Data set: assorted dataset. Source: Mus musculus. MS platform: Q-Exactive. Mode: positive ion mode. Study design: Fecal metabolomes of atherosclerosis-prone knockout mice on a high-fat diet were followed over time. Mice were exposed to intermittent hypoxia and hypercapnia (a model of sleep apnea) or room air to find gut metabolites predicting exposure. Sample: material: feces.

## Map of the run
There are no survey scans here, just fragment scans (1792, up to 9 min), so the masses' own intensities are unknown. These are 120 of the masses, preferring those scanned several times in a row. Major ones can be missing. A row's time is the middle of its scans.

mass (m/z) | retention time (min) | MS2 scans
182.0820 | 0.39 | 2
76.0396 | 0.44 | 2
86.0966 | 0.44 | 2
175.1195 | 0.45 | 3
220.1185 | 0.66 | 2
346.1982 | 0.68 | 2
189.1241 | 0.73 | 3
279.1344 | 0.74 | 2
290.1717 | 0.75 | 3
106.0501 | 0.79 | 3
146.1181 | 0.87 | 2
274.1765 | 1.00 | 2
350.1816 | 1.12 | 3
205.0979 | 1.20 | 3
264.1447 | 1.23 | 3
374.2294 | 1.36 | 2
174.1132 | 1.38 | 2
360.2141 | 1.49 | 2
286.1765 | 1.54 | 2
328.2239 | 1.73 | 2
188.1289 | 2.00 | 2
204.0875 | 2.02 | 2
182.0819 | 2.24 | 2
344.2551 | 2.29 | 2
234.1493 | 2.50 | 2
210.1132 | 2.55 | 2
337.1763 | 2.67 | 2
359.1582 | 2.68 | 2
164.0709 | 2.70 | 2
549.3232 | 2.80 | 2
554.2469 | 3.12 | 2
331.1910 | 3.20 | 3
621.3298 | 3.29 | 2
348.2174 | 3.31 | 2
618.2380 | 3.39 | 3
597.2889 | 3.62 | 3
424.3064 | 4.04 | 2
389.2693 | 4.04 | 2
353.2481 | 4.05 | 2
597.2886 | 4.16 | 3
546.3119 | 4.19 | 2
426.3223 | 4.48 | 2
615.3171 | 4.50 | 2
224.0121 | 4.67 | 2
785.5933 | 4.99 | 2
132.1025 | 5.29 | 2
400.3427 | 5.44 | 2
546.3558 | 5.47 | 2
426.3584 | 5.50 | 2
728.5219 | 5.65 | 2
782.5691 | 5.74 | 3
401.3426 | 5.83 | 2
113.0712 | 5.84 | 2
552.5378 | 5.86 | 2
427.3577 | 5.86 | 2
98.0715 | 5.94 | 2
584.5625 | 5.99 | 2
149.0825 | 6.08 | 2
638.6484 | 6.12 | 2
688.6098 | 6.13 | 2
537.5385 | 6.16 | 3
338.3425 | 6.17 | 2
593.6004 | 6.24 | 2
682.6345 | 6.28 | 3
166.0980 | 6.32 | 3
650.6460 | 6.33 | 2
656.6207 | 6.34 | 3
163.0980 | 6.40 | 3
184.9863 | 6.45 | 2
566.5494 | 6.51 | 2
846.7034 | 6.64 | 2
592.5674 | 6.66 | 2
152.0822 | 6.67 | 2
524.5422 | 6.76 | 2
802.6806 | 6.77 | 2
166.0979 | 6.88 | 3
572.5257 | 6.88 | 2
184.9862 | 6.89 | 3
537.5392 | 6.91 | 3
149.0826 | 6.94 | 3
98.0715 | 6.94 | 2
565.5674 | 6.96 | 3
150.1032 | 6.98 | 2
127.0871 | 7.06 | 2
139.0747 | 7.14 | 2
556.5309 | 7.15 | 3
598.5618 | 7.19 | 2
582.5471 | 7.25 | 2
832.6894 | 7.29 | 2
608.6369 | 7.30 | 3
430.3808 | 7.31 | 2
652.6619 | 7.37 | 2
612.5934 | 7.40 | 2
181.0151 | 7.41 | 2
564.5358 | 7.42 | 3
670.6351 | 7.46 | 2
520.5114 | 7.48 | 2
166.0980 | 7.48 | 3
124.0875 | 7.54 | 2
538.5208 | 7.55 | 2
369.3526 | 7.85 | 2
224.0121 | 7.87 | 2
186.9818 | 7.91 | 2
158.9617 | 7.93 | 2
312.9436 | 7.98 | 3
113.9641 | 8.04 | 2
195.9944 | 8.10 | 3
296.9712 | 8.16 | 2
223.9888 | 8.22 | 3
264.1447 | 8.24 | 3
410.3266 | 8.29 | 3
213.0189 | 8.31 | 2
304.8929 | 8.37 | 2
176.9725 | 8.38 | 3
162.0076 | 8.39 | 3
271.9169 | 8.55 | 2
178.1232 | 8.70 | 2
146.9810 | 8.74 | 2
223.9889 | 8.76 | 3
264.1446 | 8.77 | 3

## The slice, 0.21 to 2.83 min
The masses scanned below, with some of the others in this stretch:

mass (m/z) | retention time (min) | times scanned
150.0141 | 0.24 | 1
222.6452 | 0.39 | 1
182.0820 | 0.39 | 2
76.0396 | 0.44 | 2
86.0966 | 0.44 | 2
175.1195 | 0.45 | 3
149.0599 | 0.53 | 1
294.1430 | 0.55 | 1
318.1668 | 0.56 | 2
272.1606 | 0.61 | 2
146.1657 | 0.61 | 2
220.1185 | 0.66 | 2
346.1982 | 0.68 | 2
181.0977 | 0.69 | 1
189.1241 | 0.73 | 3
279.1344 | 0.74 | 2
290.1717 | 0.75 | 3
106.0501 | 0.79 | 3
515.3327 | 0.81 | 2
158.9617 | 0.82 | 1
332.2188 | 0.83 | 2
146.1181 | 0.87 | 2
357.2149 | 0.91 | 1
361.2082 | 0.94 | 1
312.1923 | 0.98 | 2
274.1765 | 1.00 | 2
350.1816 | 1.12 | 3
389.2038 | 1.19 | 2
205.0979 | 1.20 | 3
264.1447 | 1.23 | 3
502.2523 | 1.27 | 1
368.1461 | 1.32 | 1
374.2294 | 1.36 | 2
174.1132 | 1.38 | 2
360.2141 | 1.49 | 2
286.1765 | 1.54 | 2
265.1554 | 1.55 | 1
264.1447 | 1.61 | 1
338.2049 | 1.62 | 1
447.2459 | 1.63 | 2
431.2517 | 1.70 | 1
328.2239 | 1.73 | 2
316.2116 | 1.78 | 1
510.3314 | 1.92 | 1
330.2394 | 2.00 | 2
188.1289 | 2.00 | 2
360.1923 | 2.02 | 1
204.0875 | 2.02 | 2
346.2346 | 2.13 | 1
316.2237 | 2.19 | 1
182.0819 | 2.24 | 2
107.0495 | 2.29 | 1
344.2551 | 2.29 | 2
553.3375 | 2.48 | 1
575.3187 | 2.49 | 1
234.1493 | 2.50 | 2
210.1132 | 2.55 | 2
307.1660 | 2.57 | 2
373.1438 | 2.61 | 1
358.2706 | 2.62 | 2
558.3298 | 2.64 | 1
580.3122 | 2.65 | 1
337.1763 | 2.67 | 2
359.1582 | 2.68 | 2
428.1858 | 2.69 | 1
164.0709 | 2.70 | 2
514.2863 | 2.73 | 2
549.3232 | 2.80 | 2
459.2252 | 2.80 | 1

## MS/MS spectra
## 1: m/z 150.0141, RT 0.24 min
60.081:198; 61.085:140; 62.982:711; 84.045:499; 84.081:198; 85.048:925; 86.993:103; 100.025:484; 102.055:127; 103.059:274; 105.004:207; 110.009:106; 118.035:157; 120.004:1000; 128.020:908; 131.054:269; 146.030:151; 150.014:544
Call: Losses from the precursor: CH2O to 120.004.

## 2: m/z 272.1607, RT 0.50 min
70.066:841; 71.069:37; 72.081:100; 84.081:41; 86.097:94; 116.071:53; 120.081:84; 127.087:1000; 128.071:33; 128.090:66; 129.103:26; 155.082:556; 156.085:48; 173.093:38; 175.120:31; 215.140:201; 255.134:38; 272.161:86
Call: Tentatively Gly-Pro-Val, CC(C)C(NC(=O)C1CCCN1C(=O)CN)C(=O)O or a related isomer (C12H21N3O4, [M+H]+). (p = 0.67). Likely class: Polypeptides.
Assigned peaks:
- 70.066 C4H8N+
- 72.081 C4H10N+
- 84.081 C5H10N+
- 86.097 C5H12N+
- 116.071 C5H10NO2+
- 120.081 C8H10N+
- 127.087 C6H11N2O+
- 155.082 C7H11N2O2+
- 215.140 C10H19N2O3+ (C2H3NO lost)
- 272.161 C12H22N3O4+ (precursor)

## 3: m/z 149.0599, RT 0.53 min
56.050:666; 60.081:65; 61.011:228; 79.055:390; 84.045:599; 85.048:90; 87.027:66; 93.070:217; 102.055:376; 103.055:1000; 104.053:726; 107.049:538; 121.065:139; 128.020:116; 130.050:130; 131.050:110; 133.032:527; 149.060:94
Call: C9H9O2+; most likely C9H8O2 as [M+H]+. No structure assigned.

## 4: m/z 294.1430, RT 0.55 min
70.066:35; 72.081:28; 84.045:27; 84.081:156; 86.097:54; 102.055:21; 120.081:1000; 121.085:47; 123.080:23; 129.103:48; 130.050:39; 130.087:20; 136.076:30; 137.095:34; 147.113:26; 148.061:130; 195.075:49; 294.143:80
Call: Appears at about the same time as scan 2, and together they fit one molecule, C12H21N3O4, as [M+H]+ there and [M+Na]+ here. So this ion is probably C12H21N3NaO4+.
Assigned peaks:
- 84.081 C5H10N+
- 86.097 C5H12N+
- 120.081 C8H10N+
- 129.103 C6H13N2O+
- 148.061 C5H10NO4+
- 195.075 C7H12N2NaO3+ (C5H9NO lost)
- 294.143 C12H21N3NaO4+ (precursor)

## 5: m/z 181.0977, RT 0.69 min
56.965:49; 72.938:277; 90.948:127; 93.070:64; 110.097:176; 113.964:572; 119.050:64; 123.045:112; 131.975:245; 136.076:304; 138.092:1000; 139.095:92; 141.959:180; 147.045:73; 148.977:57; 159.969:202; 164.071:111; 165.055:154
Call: The ion is C9H13N2O2+. Much of the strong signal is not assigned to this ion.

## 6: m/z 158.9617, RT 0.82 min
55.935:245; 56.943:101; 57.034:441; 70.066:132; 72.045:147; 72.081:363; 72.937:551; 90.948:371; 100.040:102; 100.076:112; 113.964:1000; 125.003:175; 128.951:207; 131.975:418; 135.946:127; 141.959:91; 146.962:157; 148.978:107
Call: Reads as salt cluster ion. (p = 0.96)

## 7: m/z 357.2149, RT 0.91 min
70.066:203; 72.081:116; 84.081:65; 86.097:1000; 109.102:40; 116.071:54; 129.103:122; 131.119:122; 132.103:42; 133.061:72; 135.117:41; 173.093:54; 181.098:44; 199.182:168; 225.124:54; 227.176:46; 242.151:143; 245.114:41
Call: Tentatively Ile-Gln-Pro, CCC(C)C(N)C(=O)NC(CCC(N)=O)C(=O)N1CCCC1C(=O)O or a related isomer (C16H28N4O5, [M+H]+). (p = 0.50). Likely class: Carboxylic acids and derivatives.
Assigned peaks:
- 70.066 C4H8N+
- 72.081 C4H10N+
- 84.081 C5H10N+
- 86.097 C5H12N+
- 116.071 C5H10NO2+
- 129.103 C6H13N2O+
- 131.119 C6H15N2O+
- 132.103 C6H14NO2+
- 133.061 C4H9N2O3+
- 135.117 C10H15+
- 173.093 C7H13N2O3+
- 181.098 C9H13N2O2+
- 199.182 C11H23N2O+
- 225.124 C11H17N2O3+
- 227.176 C12H23N2O2+
- 242.151 C11H20N3O3+
- 245.114 C10H17N2O5+

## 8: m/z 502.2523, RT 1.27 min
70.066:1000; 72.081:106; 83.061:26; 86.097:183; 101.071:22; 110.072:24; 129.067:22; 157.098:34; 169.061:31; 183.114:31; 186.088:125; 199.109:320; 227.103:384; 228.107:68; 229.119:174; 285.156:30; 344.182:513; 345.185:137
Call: C21H36N5O9+; most likely C21H35N5O9 as [M+H]+. No structure assigned. (p = 0.77). Likely class: Polypeptides.
Assigned peaks:
- 70.066 C4H8N+
- 72.081 C4H10N+
- 86.097 C5H12N+
- 186.088 C7H12N3O3+
- 199.109 C9H15N2O3+
- 227.103 C10H15N2O4+
- 229.119 C10H17N2O4+
- 344.182 C15H26N3O6+

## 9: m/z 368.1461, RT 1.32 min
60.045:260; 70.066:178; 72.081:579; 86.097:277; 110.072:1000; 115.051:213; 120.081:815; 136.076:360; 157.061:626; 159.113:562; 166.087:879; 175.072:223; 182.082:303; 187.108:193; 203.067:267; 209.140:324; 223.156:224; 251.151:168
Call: Tentatively Ser-Asp-Phe, NC(CO)C(=O)NC(CC(=O)O)C(=O)NC(Cc1ccccc1)C(=O)O or a related isomer (C16H21N3O7, [M+H]+). (p = 0.52). Likely class: Polypeptides.
Possible structures for C16H21N3O7 [M+H]+ (probability):
- Ser-Asp-Phe, NC(CO)C(=O)NC(CC(=O)O)C(=O)NC(Cc1ccccc1)C(=O)O: 0.35
- something else: 0.65
Assigned peaks:
- 60.045 C2H6NO+
- 70.066 C4H8N+
- 72.081 C4H10N+
- 86.097 C5H12N+
- 110.072 C5H8N3+
- 115.051 C4H7N2O2+
- 120.081 C8H10N+
- 136.076 C8H10NO+
- 157.061 C6H9N2O3+
- 159.113 C7H15N2O2+
- 166.087 C9H12NO2+
- 175.072 C6H11N2O4+
- 182.082 C9H12NO3+
- 187.108 C8H15N2O3+
- 203.067 C7H11N2O5+

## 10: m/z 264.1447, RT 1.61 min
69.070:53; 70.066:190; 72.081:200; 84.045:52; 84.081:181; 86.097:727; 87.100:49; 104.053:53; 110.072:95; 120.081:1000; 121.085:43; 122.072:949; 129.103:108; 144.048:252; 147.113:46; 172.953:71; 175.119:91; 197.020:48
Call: Best ion formula, uncertain: C11H22NO6+. This spectrum alone may not be enough to confirm it. (p = 0.68).
Assigned peaks:
- 69.070 C5H9+
- 70.066 C4H8N+
- 72.081 C4H10N+
- 84.045 C4H6NO+
- 84.081 C5H10N+
- 86.097 C5H12N+
- 120.081 C8H10N+

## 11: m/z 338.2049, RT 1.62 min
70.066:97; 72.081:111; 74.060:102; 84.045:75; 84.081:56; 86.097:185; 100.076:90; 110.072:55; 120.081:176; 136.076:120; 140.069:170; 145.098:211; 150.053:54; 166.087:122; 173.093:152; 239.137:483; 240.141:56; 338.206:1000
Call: Best ion formula, uncertain: C15H29N3NaO4+. (p = 0.66).
Possible structures for C15H29N3O4 [M+Na]+ (probability):
- CC(C)C(N)C(=O)NC(C(=O)NC(C(=O)O)C(C)C)C(C)C: 0.39
- something else: 0.61
Assigned peaks:
- 70.066 C4H8N+
- 72.081 C4H10N+
- 74.060 C3H8NO+
- 84.045 C4H6NO+
- 84.081 C5H10N+
- 86.097 C5H12N+
- 100.076 C5H10NO+
- 110.072 C5H8N3+
- 120.081 C8H10N+
- 136.076 C8H10NO+
- 140.069 C5H11NNaO2+
- 145.098 C6H13N2O2+
- 150.053 C6H9NNaO2+
- 166.087 C9H12NO2+
- 173.093 C7H13N2O3+
- 239.137 C10H20N2NaO3+ (C5H9NO lost)
- 338.206 C15H29N3NaO4+ (precursor)

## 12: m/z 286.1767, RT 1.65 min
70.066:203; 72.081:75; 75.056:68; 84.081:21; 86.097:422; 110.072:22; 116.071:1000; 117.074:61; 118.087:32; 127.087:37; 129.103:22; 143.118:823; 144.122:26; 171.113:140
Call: Tentatively Ala-Val-Pro, CC(N)C(=O)NC(C(=O)N1CCCC1C(=O)O)C(C)C or a related isomer (C13H23N3O4, [M+H]+). (p = 0.52). Likely class: Carboxylic acids and derivatives.
Possible structures for C13H23N3O4 [M+H]+ (probability):
- Ala-Val-Pro, CC(N)C(=O)NC(C(=O)N1CCCC1C(=O)O)C(C)C: 0.42
- Val-Ala-Pro, CC(NC(=O)C(N)C(C)C)C(=O)N1CCCC1C(=O)O: 0.04
- CC(C)CC(N)C(=O)NCC(=O)N1CCCC1C(=O)O: 0.04
- something else: 0.50
Assigned peaks:
- 70.066 C4H8N+
- 72.081 C4H10N+
- 75.056 C2H7N2O+
- 86.097 C5H12N+
- 116.071 C5H10NO2+
- 143.118 C7H15N2O+
- 171.113 C8H15N2O2+

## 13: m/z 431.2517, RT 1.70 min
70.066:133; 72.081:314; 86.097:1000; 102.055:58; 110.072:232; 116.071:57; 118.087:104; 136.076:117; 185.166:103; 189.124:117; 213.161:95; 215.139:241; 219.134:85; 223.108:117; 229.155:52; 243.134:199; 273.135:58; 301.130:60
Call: Tentatively CCC(C)C(N)C(=O)NC(C)C(=O)NC(C(=O)NC(CCC(=O)O)C(=O)O)C(C)C or a related isomer (C19H34N4O7, [M+H]+). (p = 0.51).
Assigned peaks:
- 70.066 C4H8N+
- 72.081 C4H10N+
- 86.097 C5H12N+
- 102.055 C4H8NO2+
- 110.072 C5H8N3+
- 116.071 C5H10NO2+
- 118.087 C5H12NO2+
- 136.076 C8H10NO+
- 185.166 C10H21N2O+
- 189.124 C8H17N2O3+
- 213.161 C11H21N2O2+
- 215.139 C10H19N2O3+
- 219.134 C9H19N2O4+
- 223.108 C11H15N2O3+
- 229.155 C11H21N2O3+
- 243.134 C11H19N2O4+
- 273.135 C13H21O6+
- 301.130 C14H21O7+

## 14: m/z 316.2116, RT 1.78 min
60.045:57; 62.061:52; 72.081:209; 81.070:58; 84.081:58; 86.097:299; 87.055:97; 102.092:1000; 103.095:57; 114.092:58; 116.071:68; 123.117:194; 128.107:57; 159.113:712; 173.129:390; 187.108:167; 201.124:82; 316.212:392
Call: C16H30NO5+; most likely C16H29NO5 as [M+H]+. No structure assigned. A better scan would help confirm this. (p = 0.81).
Possible structures for C16H29NO5 [M+H]+ (probability):
- COC(=O)CCC(=O)OCCN1C(C)(C)CC(O)CC1(C)C: 0.09
- CC1(C)CC(OC(=O)CCCC(=O)O)CC(C)(C)N1CCO (in silico): 0.03
- something else: 0.88
Assigned peaks:
- 60.045 C2H6NO+
- 62.061 C2H8NO+
- 72.081 C4H10N+
- 81.070 C6H9+
- 84.081 C5H10N+
- 86.097 C5H12N+
- 102.092 C5H12NO+
- 114.092 C6H12NO+
- 116.071 C5H10NO2+
- 123.117 C9H15+
- 128.107 C7H14NO+
- 316.212 C16H30NO5+ (precursor)

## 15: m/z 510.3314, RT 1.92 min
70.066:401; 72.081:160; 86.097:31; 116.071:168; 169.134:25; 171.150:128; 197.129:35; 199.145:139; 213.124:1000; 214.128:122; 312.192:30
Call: Tentatively CC(C)C(N)C(=O)NC(C(=O)NC(C(=O)N1CCCC1C(=O)N1CCCC1C(=O)O)C(C)C)C(C)C or a related isomer (C25H43N5O6, [M+H]+). (p = 0.66). Likely class: Polypeptides.
Assigned peaks:
- 70.066 C4H8N+
- 72.081 C4H10N+
- 116.071 C5H10NO2+
- 171.150 C9H19N2O+
- 199.145 C10H19N2O2+
- 213.124 C10H17N2O3+

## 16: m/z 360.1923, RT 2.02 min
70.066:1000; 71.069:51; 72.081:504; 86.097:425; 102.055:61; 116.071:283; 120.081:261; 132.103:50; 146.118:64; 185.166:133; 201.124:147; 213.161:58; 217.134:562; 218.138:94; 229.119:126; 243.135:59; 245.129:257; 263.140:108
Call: C19H26N3O4+; most likely C19H25N3O4 as [M+H]+. No structure assigned. (p = 0.87).
Possible structures for C19H25N3O4 [M+H]+ (probability):
- Pro-Phe-Pro, O=C(NC(Cc1ccccc1)C(=O)N1CCCC1C(=O)O)C1CCCN1: 0.49
- Phe-Pro-Pro, NC(Cc1ccccc1)C(=O)N1CCCC1C(=O)N1CCCC1C(=O)O: 0.06
- something else: 0.45
Assigned peaks:
- 70.066 C4H8N+
- 72.081 C4H10N+
- 86.097 C5H12N+
- 102.055 C4H8NO2+
- 116.071 C5H10NO2+
- 120.081 C8H10N+
- 132.103 C6H14NO2+
- 146.118 C7H16NO2+
- 185.166 C10H21N2O+
- 201.124 C9H17N2O3+
- 213.161 C11H21N2O2+
- 217.134 C13H17N2O+
- 229.119 C10H17N2O4+
- 243.135 C11H19N2O4+
- 245.129 C14H17N2O2+
- 263.140 C14H19N2O3+ (C5H7NO lost)

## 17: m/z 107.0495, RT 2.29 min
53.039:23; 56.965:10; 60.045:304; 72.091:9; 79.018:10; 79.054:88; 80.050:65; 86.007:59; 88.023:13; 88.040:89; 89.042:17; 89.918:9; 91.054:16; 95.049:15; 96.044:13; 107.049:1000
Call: Best ion formula, uncertain: C7H7O+. Possibly formed in the source.

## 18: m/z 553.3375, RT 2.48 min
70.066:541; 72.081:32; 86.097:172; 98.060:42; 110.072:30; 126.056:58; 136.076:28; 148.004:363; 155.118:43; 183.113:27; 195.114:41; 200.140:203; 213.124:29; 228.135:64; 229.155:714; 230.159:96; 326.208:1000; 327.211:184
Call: Tentatively CCC(C)C(NC(=O)C(N)CC(N)=O)C(=O)N1CCCC1C(=O)N1CCCC1C(=O)NC(CC(C)C)C(=O)O or a related isomer (C26H44N6O7, [M+H]+). (p = 0.53). Likely class: Polypeptides.
Assigned peaks:
- 70.066 C4H8N+
- 86.097 C5H12N+
- 98.060 C5H8NO+
- 126.056 C6H8NO2+
- 155.118 C8H15N2O+
- 195.114 C10H15N2O2+
- 200.140 C9H18N3O2+
- 228.135 C10H18N3O3+
- 229.155 C11H21N2O3+
- 326.208 C16H28N3O4+

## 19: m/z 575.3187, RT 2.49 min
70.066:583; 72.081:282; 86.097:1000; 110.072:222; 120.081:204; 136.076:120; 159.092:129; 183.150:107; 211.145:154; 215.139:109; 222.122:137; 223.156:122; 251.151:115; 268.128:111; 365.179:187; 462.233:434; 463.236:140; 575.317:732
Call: Comes out with scan 18, and the two masses fit one molecule, C26H44N6O7, as [M+H]+ there and [M+Na]+ here. Tentatively CCC(C)C(NC(=O)C(N)CC(N)=O)C(=O)N1CCCC1C(=O)N1CCCC1C(=O)NC(CC(C)C)C(=O)O or a related isomer (C26H44N6O7, [M+Na]+). (p = 0.52). Likely class: Polypeptides. This ion alone may not settle the call.
Assigned peaks:
- 70.066 C4H8N+
- 72.081 C4H10N+
- 86.097 C5H12N+
- 110.072 C5H8N3+
- 120.081 C8H10N+
- 136.076 C8H10NO+
- 159.092 C10H11N2+
- 183.150 C10H19N2O+
- 211.145 C11H19N2O2+
- 215.139 C10H19N2O3+
- 222.122 C9H17N3NaO2+
- 223.156 C11H19N4O+
- 251.151 C12H19N4O2+
- 268.128 C10H19N3NaO4+
- 462.233 C20H33N5NaO6+
- 575.317 C26H44N6NaO7+ (precursor)

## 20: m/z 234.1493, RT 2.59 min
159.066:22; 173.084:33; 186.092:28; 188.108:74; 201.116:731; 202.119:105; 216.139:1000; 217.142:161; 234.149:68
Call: The ion is C14H20NO2+. (p = 1.00). Likely class: Indoles and derivatives.
Assigned peaks:
- 188.108 C12H14NO+ (C2H6O lost)
- 201.116 C13H15NO+•
- 216.139 C14H18NO+ (H2O lost)
- 234.149 C14H20NO2+ (precursor)

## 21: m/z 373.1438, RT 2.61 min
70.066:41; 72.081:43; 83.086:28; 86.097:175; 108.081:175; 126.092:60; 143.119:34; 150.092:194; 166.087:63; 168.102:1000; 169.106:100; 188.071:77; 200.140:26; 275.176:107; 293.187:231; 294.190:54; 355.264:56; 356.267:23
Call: Candidate ion formulas, none certain: C16H25N2O6S+, score 0.47. Losses from the precursor: SO3 to 293.187. Small ions: 150.092 C9H12NO+, 126.092 C7H12NO+, 108.081 C7H10N+, 86.097 C5H12N+. Often a marker: 86.097 (leucine or isoleucine immonium); isomers are possible.

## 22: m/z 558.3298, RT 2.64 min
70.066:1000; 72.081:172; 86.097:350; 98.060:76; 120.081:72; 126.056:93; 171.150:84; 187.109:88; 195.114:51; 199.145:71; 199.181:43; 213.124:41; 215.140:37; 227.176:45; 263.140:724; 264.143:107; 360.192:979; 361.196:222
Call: [M+H]+ of C29H43N5O6; probably CC(C)C(N)C(=O)NC(C(=O)N1CCCC1C(=O)N1CCCC1C(=O)NC(Cc1ccccc1)C(=O)O)C(C)C or a near isomer. (p = 0.77). Likely class: Polypeptides.
Assigned peaks:
- 70.066 C4H8N+
- 72.081 C4H10N+
- 86.097 C5H12N+
- 98.060 C5H8NO+
- 120.081 C8H10N+
- 126.056 C6H8NO2+
- 171.150 C9H19N2O+
- 187.109 C8H15N2O3+
- 195.114 C10H15N2O2+
- 199.145 C10H19N2O2+
- 199.181 C11H23N2O+
- 213.124 C10H17N2O3+
- 227.176 C12H23N2O2+
- 263.140 C14H19N2O3+
- 360.192 C19H26N3O4+

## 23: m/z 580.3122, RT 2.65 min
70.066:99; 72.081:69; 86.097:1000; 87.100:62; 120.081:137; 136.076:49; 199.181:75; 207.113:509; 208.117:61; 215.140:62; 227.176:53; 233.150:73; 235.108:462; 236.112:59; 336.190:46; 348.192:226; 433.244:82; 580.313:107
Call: Comes out with scan 22, and together they fit one molecule, C29H43N5O6, as [M+H]+ there and [M+Na]+ here. [M+Na]+ of C29H43N5O6; probably CC(C)C(N)C(=O)NC(C(=O)N1CCCC1C(=O)N1CCCC1C(=O)NC(Cc1ccccc1)C(=O)O)C(C)C or a near isomer. (p = 0.74). Likely class: Polypeptides. This ion alone may not settle the call.
Assigned peaks:
- 70.066 C4H8N+
- 72.081 C4H10N+
- 86.097 C5H12N+
- 120.081 C8H10N+
- 136.076 C8H10NO+
- 199.181 C11H23N2O+
- 207.113 C11H15N2O2+
- 215.140 C10H19N2O3+
- 227.176 C12H23N2O2+
- 233.150 C10H21N2O4+
- 235.108 C12H15N2O3+
- 348.192 C18H26N3O4+
- 433.244 C20H34N4NaO5+
- 580.313 C29H43N5NaO6+ (precursor)

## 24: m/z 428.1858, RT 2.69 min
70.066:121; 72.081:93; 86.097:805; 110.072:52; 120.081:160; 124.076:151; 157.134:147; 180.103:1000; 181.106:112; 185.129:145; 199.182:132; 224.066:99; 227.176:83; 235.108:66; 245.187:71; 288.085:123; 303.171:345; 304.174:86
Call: Candidate ion formulas, none certain: C19H30N3O6S+, score 0.49. Small ions: 157.134 C8H17N2O+, 124.076 C7H10NO+, 120.081 C8H10N+, 110.072 C5H8N3+, 86.097 C5H12N+, 72.081 C4H10N+, 70.066 C4H8N+. Often a marker: 120.081 (phenylalanine immonium), 86.097 (leucine or isoleucine immonium); isomers are possible.

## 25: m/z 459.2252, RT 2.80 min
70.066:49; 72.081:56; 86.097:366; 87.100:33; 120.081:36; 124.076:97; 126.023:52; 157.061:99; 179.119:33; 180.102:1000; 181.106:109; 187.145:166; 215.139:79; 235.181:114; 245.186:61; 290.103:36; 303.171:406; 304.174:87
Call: Candidate ion formulas, none certain: C23H31N4O6+, score 0.27. Small ions: 157.061 C6H9N2O3+, 124.076 C7H10NO+, 86.097 C5H12N+, 72.081 C4H10N+. Often a marker: 86.097 (leucine or isoleucine immonium); isomers are possible.

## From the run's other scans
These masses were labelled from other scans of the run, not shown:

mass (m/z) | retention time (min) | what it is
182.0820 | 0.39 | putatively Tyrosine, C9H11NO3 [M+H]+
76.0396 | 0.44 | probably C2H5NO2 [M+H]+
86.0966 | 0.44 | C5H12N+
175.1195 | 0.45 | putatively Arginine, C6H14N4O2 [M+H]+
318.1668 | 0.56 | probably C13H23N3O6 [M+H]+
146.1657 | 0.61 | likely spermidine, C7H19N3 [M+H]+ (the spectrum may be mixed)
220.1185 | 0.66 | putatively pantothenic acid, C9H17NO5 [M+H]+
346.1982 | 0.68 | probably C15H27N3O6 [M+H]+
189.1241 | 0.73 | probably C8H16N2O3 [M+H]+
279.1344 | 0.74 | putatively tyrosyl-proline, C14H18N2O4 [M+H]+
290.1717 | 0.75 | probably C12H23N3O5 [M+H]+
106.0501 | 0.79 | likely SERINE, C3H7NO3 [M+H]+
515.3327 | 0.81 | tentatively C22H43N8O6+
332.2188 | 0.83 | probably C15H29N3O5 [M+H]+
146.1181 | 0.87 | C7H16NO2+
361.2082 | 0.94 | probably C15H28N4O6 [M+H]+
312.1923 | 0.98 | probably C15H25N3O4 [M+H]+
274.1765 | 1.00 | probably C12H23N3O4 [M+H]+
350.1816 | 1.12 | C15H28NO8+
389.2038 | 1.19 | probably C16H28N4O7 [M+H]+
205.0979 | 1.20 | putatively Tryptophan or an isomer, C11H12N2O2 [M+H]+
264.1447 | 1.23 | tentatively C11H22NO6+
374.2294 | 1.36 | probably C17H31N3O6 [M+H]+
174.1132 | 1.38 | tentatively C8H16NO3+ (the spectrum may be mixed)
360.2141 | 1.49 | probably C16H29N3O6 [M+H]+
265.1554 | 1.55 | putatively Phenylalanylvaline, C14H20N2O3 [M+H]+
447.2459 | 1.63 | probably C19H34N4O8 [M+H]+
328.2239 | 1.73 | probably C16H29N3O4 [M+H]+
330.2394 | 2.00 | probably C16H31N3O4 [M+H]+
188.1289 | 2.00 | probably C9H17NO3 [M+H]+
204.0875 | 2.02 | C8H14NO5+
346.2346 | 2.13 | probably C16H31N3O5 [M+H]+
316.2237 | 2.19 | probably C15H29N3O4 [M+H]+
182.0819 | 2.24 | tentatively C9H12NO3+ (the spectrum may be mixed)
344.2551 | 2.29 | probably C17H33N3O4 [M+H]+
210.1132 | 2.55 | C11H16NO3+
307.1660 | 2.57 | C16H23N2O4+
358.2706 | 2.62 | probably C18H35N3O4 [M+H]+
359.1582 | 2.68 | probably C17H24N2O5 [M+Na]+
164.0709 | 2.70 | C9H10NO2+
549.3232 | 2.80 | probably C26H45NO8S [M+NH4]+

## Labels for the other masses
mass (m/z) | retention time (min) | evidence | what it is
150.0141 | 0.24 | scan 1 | unknown
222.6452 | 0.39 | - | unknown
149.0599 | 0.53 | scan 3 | probably C9H8O2 [M+H]+
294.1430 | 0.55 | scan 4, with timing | probably [M+Na]+ of the molecule that gives 272.1606 (tentatively Gly-Pro-Val or an isomer)
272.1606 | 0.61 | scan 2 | tentatively Gly-Pro-Val or an isomer, C12H21N3O4 [M+H]+
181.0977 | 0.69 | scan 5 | probably C9H13N2O2+ (the spectrum may be mixed)
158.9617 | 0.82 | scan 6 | probably a salt cluster ion
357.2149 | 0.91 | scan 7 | tentatively Ile-Gln-Pro or an isomer, C16H28N4O5 [M+H]+
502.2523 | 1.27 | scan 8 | probably C21H35N5O9 [M+H]+
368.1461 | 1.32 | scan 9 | tentatively Ser-Asp-Phe or an isomer, C16H21N3O7 [M+H]+
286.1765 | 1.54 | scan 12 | tentatively Ala-Val-Pro or an isomer, C13H23N3O4 [M+H]+
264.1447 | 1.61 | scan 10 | tentatively C11H22NO6+
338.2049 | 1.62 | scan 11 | tentatively C15H29N3NaO4+
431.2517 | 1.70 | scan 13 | tentatively CCC(C)C(N)C(=O)NC(C)C(=O)NC(C(=O)NC(CCC(=O)O)C(=O)O)C(C)C or an isomer, C19H34N4O7 [M+H]+
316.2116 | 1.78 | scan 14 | probably C16H29NO5 [M+H]+
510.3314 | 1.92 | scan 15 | tentatively CC(C)C(N)C(=O)NC(C(=O)NC(C(=O)N1CCCC1C(=O)N1CCCC1C(=O)O)C(C)C)C(C)C or an isomer, C25H43N5O6 [M+H]+
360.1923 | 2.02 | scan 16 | probably C19H25N3O4 [M+H]+
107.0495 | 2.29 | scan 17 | tentatively C7H7O+
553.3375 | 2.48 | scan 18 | tentatively CCC(C)C(NC(=O)C(N)CC(N)=O)C(=O)N1CCCC1C(=O)N1CCCC1C(=O)NC(CC(C)C)C(=O)O or an isomer, C26H44N6O7 [M+H]+
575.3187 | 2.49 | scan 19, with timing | probably [M+Na]+ of the molecule that gives 553.3375 (C26H44N6O7)
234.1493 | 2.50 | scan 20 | C14H20NO2+
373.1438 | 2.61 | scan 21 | unknown
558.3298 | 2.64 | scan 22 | likely CC(C)C(N)C(=O)NC(C(=O)N1CCCC1C(=O)N1CCCC1C(=O)NC(Cc1ccccc1)C(=O)O)C(C)C or an isomer, C29H43N5O6 [M+H]+
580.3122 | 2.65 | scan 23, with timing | probably [M+Na]+ of the molecule that gives 558.3298 (C29H43N5O6)
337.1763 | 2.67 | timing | probably [M+H]+ of the molecule that gives 359.1582 (C17H24N2O5)
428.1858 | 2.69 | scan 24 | unknown
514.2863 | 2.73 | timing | probably [M+H-H2O]+ of the molecule that gives 549.3232 (C26H45NO8S)
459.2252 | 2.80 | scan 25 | unknown

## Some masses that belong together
- At 0.61 min, 2 masses probably come from one molecule, tentatively Gly-Pro-Val or an isomer (C12H21N3O4): 272.1606 [M+H]+ and 294.1430 [M+Na]+.
- At 2.48 min, 2 masses probably come from one molecule, tentatively CCC(C)C(NC(=O)C(N)CC(N)=O)C(=O)N1CCCC1C(=O)N1CCCC1C(=O)NC(CC(C)C)C(=O)O or an isomer (C26H44N6O7): 553.3375 [M+H]+ and 575.3187 [M+Na]+.
- At 2.64 min, 2 masses probably come from one molecule, likely CC(C)C(N)C(=O)NC(C(=O)N1CCCC1C(=O)N1CCCC1C(=O)NC(Cc1ccccc1)C(=O)O)C(C)C or an isomer (C29H43N5O6): 558.3298 [M+H]+ and 580.3122 [M+Na]+.
- At 2.68 min, 2 masses probably come from one molecule, C17H24N2O5: 359.1582 [M+Na]+ and 337.1763 [M+H]+.
- At 2.80 min, 2 masses probably come from one molecule, C26H45NO8S: 549.3232 [M+NH4]+ and 514.2863 [M+H-H2O]+.